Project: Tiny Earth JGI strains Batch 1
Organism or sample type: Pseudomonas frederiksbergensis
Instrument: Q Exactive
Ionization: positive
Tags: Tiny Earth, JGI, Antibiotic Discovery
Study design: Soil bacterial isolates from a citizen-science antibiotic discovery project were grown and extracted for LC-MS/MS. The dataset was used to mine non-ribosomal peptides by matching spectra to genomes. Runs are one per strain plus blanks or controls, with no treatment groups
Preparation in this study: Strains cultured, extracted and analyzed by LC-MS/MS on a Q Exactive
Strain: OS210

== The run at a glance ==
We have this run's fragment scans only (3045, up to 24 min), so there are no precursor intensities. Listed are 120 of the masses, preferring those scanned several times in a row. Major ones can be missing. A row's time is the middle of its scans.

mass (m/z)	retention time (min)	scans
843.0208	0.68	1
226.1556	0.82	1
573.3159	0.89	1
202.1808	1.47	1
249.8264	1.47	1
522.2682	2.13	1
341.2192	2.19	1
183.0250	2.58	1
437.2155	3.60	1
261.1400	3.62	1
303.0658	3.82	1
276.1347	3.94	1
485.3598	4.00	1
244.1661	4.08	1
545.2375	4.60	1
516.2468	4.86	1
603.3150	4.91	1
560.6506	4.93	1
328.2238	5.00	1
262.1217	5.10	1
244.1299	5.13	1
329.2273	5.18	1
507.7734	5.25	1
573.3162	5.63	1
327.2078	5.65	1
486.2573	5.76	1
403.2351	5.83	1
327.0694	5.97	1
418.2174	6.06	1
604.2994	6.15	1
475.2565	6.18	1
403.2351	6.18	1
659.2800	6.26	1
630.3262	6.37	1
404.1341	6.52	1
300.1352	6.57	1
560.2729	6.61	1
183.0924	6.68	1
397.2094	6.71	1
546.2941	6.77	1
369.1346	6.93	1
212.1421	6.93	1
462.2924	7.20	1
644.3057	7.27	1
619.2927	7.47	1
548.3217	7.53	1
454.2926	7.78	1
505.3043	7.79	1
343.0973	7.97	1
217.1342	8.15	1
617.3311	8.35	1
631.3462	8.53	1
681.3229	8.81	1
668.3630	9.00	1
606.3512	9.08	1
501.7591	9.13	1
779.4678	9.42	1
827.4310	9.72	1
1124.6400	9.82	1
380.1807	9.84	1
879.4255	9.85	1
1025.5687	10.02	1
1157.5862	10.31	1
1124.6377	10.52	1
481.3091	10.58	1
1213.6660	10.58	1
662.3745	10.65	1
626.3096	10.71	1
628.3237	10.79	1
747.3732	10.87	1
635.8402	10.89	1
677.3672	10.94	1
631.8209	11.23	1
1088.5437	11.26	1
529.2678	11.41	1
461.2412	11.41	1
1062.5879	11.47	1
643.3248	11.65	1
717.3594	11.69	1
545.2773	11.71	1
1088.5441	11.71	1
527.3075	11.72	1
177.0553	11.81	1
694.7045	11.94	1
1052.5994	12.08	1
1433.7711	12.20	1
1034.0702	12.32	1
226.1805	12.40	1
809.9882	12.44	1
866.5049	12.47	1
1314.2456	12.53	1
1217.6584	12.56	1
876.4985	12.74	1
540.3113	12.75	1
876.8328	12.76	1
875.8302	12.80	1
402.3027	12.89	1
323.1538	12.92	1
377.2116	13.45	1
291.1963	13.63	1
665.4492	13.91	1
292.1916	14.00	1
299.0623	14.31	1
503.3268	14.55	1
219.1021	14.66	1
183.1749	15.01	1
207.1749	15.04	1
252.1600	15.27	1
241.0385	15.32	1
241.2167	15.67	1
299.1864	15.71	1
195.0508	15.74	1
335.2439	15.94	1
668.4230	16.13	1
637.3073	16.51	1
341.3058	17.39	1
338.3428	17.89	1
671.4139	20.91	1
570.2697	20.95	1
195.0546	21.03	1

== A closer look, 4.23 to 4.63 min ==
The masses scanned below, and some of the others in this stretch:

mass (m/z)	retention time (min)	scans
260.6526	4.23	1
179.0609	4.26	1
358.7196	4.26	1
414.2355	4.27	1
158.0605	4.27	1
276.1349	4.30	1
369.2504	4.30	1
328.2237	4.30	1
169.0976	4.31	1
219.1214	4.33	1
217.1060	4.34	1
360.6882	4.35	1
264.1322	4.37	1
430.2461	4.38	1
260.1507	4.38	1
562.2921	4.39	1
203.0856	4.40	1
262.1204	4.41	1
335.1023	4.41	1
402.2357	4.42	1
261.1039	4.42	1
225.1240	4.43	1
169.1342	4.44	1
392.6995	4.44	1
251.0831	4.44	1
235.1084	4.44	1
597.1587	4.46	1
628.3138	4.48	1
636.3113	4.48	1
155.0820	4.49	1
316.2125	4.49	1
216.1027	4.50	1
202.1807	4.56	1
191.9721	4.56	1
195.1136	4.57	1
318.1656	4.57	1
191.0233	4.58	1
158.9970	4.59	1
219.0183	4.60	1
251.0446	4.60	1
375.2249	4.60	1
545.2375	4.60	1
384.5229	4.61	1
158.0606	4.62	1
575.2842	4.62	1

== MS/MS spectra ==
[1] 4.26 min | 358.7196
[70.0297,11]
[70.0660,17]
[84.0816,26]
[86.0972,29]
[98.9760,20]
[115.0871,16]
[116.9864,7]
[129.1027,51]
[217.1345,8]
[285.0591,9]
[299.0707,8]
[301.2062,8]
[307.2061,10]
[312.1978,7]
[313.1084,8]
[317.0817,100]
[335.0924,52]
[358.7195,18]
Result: Small ions: 129.1027 C6H13N2O+, 115.0871 C5H11N2O+, 86.0972 C5H12N+. No formula scored well. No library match.

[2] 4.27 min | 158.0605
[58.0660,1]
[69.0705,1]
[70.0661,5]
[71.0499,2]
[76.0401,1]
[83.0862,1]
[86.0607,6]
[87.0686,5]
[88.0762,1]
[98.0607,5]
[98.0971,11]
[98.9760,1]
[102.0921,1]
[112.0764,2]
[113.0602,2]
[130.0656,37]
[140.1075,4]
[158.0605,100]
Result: Tentative composition C10H8NO+. Estimated probability 0.50.
Peaks: 130.0656 C9H8N+ (loss of CO); 158.0605 precursor

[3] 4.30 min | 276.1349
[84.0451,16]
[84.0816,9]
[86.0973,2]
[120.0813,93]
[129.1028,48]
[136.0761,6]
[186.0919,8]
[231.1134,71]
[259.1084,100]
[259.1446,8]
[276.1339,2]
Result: The ion is C14H18N3O3+. Estimated probability 1.00. Class: Carboxylic acids and derivatives.
Peaks: 84.0451 C4H6NO+; 84.0816 C5H10N+; 120.0813 C8H10N+; 129.1028 C6H13N2O+; 136.0761 C8H10NO+; 186.0919 C12H12NO+ (loss of C2H6N2O2); 231.1134 C13H15N2O2+ (loss of CH3NO); 259.1084 C14H15N2O3+ (loss of NH3); 276.1339 precursor

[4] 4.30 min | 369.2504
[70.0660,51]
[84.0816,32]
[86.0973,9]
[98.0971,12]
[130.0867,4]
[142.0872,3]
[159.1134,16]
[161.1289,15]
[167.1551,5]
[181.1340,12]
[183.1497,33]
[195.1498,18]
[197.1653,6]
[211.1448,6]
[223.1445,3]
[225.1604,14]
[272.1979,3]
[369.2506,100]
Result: Tentative composition C18H33N4O4+. Estimated probability 0.65.
Peaks: 70.0660 C4H8N+; 84.0816 C5H10N+; 86.0973 C5H12N+; 98.0971 C6H12N+; 130.0867 C6H12NO2+; 142.0872 C7H12NO2+; 159.1134 C7H15N2O2+; 161.1289 C7H17N2O2+; 167.1551 C10H19N2+; 181.1340 C10H17N2O+; 183.1497 C10H19N2O+; 195.1498 C11H19N2O+; 197.1653 C11H21N2O+; 211.1448 C11H19N2O2+; 223.1445 C12H19N2O2+; 225.1604 C12H21N2O2+; 272.1979 C13H26N3O3+ (loss of C5H7NO); 369.2506 precursor

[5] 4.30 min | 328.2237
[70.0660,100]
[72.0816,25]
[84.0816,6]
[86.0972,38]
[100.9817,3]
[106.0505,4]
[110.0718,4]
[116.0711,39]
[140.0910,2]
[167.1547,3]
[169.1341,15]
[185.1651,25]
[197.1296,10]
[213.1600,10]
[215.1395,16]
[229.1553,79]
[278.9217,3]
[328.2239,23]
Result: Ion C16H30N3O4+, likely [M+H]+ of C16H29N3O4; structure open. Estimated probability 0.98. Class: Carboxylic acids and derivatives.
Structure candidates for C16H29N3O4 [M+H]+, most likely first: Ile-Val-Pro, CCC(C)C(N)C(=O)NC(C(=O)N1CCCC1C(=O)O)C(C)C (0.14); Leu-Val-Pro, CC(C)CC(N)C(=O)NC(C(=O)N1CCCC1C(=O)O)C(C)C (0.06); Val-Ile-Pro, CCC(C)C(NC(=O)C(N)C(C)C)C(=O)N1CCCC1C(=O)O (0.06); none of these (0.74)
Peaks: 70.0660 C4H8N+; 72.0816 C4H10N+; 84.0816 C5H10N+; 86.0972 C5H12N+; 116.0711 C5H10NO2+; 169.1341 C9H17N2O+; 185.1651 C10H21N2O+; 197.1296 C10H17N2O2+; 213.1600 C11H21N2O2+; 215.1395 C10H19N2O3+; 229.1553 C11H21N2O3+ (loss of C5H9NO); 328.2239 precursor

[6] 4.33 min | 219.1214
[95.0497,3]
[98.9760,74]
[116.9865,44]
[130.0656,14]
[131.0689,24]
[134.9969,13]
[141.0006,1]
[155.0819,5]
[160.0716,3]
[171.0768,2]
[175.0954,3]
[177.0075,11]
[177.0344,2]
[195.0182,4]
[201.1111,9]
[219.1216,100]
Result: Precursor loses H2O to 201.1111. No formula scored well. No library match.

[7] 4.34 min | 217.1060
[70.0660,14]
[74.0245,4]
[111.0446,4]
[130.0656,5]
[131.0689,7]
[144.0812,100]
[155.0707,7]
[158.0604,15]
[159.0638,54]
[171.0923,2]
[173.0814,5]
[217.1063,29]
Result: Ion C13H14NO2+, likely [M+H]+ of C13H13NO2; structure open. What was isolated is the M+1 isotope of that ion. Estimated probability 0.90.

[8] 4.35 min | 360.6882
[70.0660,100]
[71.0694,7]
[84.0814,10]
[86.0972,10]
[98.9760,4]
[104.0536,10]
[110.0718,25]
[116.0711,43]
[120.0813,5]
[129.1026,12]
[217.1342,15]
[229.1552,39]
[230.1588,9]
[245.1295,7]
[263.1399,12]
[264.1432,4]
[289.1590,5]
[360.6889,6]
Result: Small ions: 129.1026 C6H13N2O+, 116.0711 C5H10NO2+, 110.0718 C5H8N3+, 86.0972 C5H12N+, 84.0814 C5H10N+. No formula scored well. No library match.

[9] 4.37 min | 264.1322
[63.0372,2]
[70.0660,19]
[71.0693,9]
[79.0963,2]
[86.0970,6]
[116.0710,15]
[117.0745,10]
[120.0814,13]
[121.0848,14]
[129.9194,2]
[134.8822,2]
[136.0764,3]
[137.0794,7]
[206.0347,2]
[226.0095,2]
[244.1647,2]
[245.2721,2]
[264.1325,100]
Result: Tentatively CC(C)CC1NC(=O)C(CCC(N)=O)NC1=O or a related isomer (C11H19N3O3, [M+Na]+). Estimated probability 0.58. Class: Carboxylic acids and derivatives. This ion alone may not settle the call.
Peaks: 70.0660 C4H8N+; 86.0970 C5H12N+; 116.0710 C5H10NO2+; 120.0814 C8H10N+; 136.0764 C8H10NO+; 264.1325 precursor

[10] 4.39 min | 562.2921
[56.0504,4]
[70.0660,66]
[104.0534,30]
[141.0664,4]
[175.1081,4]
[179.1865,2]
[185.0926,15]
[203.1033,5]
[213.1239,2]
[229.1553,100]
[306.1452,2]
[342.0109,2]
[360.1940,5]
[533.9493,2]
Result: Ion C24H44N5O8S+, likely [M+H]+ of C24H43N5O8S; structure open. Estimated probability 0.95.
Structure candidates for C24H43N5O8S [M+H]+, most likely first: CSCCC(NC(=O)C(NC(=O)C(N)C(C)O)C(C)O)C(=O)N1CCCC1C(=O)NC(CC(C)C)C(=O)O (in silico) (0.07); CCC(C)C(NC(=O)C1CCCN1C(=O)C(CCSC)NC(=O)C(NC(=O)C(N)C(C)O)C(C)O)C(=O)O (in silico) (0.05); none of these (0.88)
Peaks: 56.0504 C3H6N+; 70.0660 C4H8N+; 104.0534 C4H10NS+; 175.1081 C7H15N2O3+; 185.0926 C8H13N2O3+; 203.1033 C8H15N2O4+; 229.1553 C11H21N2O3+

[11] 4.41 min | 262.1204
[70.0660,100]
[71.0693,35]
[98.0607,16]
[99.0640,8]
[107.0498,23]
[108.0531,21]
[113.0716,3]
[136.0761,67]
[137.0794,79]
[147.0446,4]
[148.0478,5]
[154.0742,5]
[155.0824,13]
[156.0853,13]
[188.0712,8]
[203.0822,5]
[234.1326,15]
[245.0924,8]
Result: Small ions: 155.0824 C7H11N2O2+, 136.0761 C8H10NO+, 107.0498 C7H7O+, 98.0607 C5H8NO+. No formula scored well. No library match.

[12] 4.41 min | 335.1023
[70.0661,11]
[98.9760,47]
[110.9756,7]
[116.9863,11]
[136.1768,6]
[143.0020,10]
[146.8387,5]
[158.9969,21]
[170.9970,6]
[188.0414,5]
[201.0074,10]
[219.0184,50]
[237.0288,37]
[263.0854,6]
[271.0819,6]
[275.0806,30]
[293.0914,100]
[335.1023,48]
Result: Precursor loses C2H2O to 293.0914, C2H4O2 to 275.0806. No formula scored well. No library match.

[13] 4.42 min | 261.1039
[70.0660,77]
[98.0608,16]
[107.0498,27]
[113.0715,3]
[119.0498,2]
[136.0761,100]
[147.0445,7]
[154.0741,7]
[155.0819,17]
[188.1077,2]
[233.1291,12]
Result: Small ions: 155.0819 C7H11N2O2+, 136.0761 C8H10NO+, 107.0498 C7H7O+, 98.0608 C5H8NO+. No formula scored well. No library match.

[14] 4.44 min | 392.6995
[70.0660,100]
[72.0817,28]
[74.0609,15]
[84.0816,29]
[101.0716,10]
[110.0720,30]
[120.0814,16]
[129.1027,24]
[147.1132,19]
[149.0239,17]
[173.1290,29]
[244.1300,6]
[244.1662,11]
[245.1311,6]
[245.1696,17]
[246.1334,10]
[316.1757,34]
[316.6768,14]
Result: Small ions: 173.1290 C8H17N2O2+, 147.1132 C6H15N2O2+, 129.1027 C6H13N2O+, 120.0814 C8H10N+, 110.0720 C5H8N3+, 101.0716 C4H9N2O+. No formula scored well. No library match.

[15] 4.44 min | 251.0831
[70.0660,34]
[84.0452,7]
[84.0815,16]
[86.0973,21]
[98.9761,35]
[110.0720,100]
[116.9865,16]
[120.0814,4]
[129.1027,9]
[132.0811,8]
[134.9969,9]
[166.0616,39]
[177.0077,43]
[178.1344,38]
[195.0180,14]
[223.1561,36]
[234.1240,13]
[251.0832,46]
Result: The ion is C10H16N2NaO2S+. This ion alone may not settle the call.

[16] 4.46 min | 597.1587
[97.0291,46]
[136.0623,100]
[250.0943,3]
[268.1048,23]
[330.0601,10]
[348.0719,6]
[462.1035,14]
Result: Tentatively Nc1ncnc2c1ncn2C1OC(COP(=O)(O)OC2C(CO)OC(n3cnc4c(N)ncnc43)C2O)C(O)C1O or a related isomer (C20H25N10O10P, [M+H]+). Estimated probability 0.52. Class: Purine nucleotides.
Structure candidates for C20H25N10O10P [M+H]+, most likely first: Nc1ncnc2c1ncn2C1OC(COP(=O)(O)OC2C(CO)OC(n3cnc4c(N)ncnc43)C2O)C(O)C1O (0.32); Nc1ncnc2c1ncn2C1OC(COP(=O)(O)OC2C(O)C(CO)OC2n2cnc3c(N)ncnc32)C(O)C1O (0.10); Nc1ncnc2c1ncn2C1OC(COP(=O)(O)OCC2OC(n3cnc4c(N)ncnc43)C(O)C2O)C(O)C1O (0.04); COC1OC(n2cnc3c(N)ncnc32)C(O)C1OP(=O)(O)OCC1OC(n2cnc3c(N)ncnc32)C(O)C1O (0.04); none of these (0.50)
Peaks: 97.0291 C5H5O2+; 136.0623 C5H6N5+

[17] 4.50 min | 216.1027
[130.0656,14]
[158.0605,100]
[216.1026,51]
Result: Ion C13H14NO2+, likely [M+H]+ of C13H13NO2; structure open. Estimated probability 0.98.
Peaks: 130.0656 C9H8N+ (loss of C4H6O2); 158.0605 C10H8NO+ (loss of C3H6O); 216.1026 precursor

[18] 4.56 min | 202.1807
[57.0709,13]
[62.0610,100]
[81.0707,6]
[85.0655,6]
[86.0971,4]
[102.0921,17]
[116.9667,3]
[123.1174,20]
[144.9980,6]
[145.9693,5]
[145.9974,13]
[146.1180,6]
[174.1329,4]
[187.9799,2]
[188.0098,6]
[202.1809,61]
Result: [M+H]+ of C11H23NO2, probably 4-Hydroxy-1-(2-hydroxyethyl)-2,2,6,6-tetramethylpiperidine, CC1(C)CC(O)CC(C)(C)N1CCO. Estimated probability 0.83.
Structure candidates for C11H23NO2 [M+H]+, most likely first: 4-Hydroxy-1-(2-hydroxyethyl)-2,2,6,6-tetramethylpiperidine, CC1(C)CC(O)CC(C)(C)N1CCO (0.83); none of these (0.17)
Peaks: 57.0709 C4H9+; 62.0610 C2H8NO+; 81.0707 C6H9+; 85.0655 C5H9O+; 86.0971 C5H12N+; 102.0921 C5H12NO+; 123.1174 C9H15+; 146.1180 C7H16NO2+ (loss of C4H8); 202.1809 precursor

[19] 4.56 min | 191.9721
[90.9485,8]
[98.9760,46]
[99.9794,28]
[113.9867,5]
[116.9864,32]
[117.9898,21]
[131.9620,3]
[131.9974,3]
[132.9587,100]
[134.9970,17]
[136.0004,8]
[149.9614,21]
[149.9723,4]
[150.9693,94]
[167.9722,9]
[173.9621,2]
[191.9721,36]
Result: Reads as inorganic or metal-containing ion. Estimated probability 0.80.

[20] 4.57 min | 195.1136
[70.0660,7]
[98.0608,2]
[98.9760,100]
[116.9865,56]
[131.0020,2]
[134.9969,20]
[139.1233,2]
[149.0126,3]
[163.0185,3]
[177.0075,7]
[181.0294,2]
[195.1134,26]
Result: Tentative composition C10H15N2O2+. Some main peaks are unassigned, so the spectrum may be mixed.

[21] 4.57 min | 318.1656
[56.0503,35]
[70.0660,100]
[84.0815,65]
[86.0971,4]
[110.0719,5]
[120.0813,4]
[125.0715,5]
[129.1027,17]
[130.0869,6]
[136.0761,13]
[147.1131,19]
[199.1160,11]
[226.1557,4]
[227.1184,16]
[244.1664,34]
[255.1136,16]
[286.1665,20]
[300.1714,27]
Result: Precursor loses C2H2O3 to 244.1664. Small ions: 147.1131 C6H15N2O2+, 136.0761 C8H10NO+, 130.0869 C6H12NO2+, 129.1027 C6H13N2O+, 125.0715 C6H9N2O+, 84.0815 C5H10N+. No formula scored well. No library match.

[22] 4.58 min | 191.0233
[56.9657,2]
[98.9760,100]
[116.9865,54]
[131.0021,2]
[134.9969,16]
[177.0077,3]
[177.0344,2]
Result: Probably not a sample metabolite as such: calcium adduct ion, CaC5H11O5+. Estimated probability 0.88.

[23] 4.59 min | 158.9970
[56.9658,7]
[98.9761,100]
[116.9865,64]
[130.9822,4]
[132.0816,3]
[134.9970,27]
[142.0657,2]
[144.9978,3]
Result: Reads as inorganic or metal-containing ion. Estimated probability 0.80.

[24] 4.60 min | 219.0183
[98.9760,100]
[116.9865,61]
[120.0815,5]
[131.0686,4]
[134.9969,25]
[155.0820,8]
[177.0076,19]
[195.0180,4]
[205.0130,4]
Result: Precursor loses C2H2O to 177.0076. Formula candidates: C4H13O6P2+ 0.23. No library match.

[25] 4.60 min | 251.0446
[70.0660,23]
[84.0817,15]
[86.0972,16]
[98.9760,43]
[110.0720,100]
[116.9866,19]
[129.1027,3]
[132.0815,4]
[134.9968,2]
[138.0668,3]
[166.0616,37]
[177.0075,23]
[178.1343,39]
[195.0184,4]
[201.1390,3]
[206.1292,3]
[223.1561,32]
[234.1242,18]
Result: Small ions: 110.0720 C5H8N3+, 86.0972 C5H12N+. No formula scored well. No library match.

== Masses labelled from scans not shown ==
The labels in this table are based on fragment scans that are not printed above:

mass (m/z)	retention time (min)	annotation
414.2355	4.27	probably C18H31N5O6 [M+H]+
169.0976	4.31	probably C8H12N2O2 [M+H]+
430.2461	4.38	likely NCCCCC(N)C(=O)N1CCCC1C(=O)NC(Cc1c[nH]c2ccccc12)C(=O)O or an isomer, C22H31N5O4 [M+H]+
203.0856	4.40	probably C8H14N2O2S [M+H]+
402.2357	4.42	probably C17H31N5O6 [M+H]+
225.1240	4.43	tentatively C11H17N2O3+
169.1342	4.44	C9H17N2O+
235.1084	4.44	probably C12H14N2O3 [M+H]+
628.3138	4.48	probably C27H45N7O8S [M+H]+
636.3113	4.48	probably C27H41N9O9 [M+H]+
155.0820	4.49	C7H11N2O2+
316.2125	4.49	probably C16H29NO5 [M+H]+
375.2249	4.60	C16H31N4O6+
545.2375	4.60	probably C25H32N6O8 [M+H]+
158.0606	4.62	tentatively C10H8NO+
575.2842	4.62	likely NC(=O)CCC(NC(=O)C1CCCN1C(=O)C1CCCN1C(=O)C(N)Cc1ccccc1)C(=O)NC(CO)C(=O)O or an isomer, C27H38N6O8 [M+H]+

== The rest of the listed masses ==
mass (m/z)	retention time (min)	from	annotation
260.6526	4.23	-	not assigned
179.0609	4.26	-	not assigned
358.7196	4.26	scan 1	not assigned
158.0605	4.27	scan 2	tentatively C10H8NO+
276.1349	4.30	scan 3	C14H18N3O3+
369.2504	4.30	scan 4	tentatively C18H33N4O4+
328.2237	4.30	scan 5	probably C16H29N3O4 [M+H]+
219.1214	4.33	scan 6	not assigned
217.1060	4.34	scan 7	perhaps an isotope peak of C13H14NO2+
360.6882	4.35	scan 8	not assigned
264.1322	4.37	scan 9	tentatively CC(C)CC1NC(=O)C(CCC(N)=O)NC1=O or an isomer, C11H19N3O3 [M+Na]+
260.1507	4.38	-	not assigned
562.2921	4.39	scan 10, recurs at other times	probably C24H43N5O8S [M+H]+ (perhaps background, or a peak's tail)
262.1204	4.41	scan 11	not assigned
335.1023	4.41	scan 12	not assigned
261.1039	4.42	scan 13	not assigned
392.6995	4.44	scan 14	not assigned
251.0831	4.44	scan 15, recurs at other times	probably C10H16N2NaO2S+ (perhaps background, or a peak's tail)
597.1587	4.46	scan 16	tentatively Nc1ncnc2c1ncn2C1OC(COP(=O)(O)OC2C(CO)OC(n3cnc4c(N)ncnc43)C2O)C(O)C1O or an isomer, C20H25N10O10P [M+H]+
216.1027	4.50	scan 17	probably C13H13NO2 [M+H]+
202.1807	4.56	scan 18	likely 4-Hydroxy-1-(2-hydroxyethyl)-2,2,6,6-tetramethylpiperidine, C11H23NO2 [M+H]+, usually a lab contaminant
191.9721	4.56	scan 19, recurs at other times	probably an inorganic or metal-containing ion (perhaps background, or a peak's tail)
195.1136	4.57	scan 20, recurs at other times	tentatively C10H15N2O2+ (the spectrum may be mixed) (perhaps background, or a peak's tail)
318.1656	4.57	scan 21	not assigned
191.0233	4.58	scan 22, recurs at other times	probably a calcium adduct ion (perhaps background, or a peak's tail)
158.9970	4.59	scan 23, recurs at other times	probably an inorganic or metal-containing ion (perhaps background, or a peak's tail)
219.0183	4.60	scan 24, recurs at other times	not assigned (perhaps background, or a peak's tail)
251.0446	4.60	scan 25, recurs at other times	not assigned (perhaps background, or a peak's tail)
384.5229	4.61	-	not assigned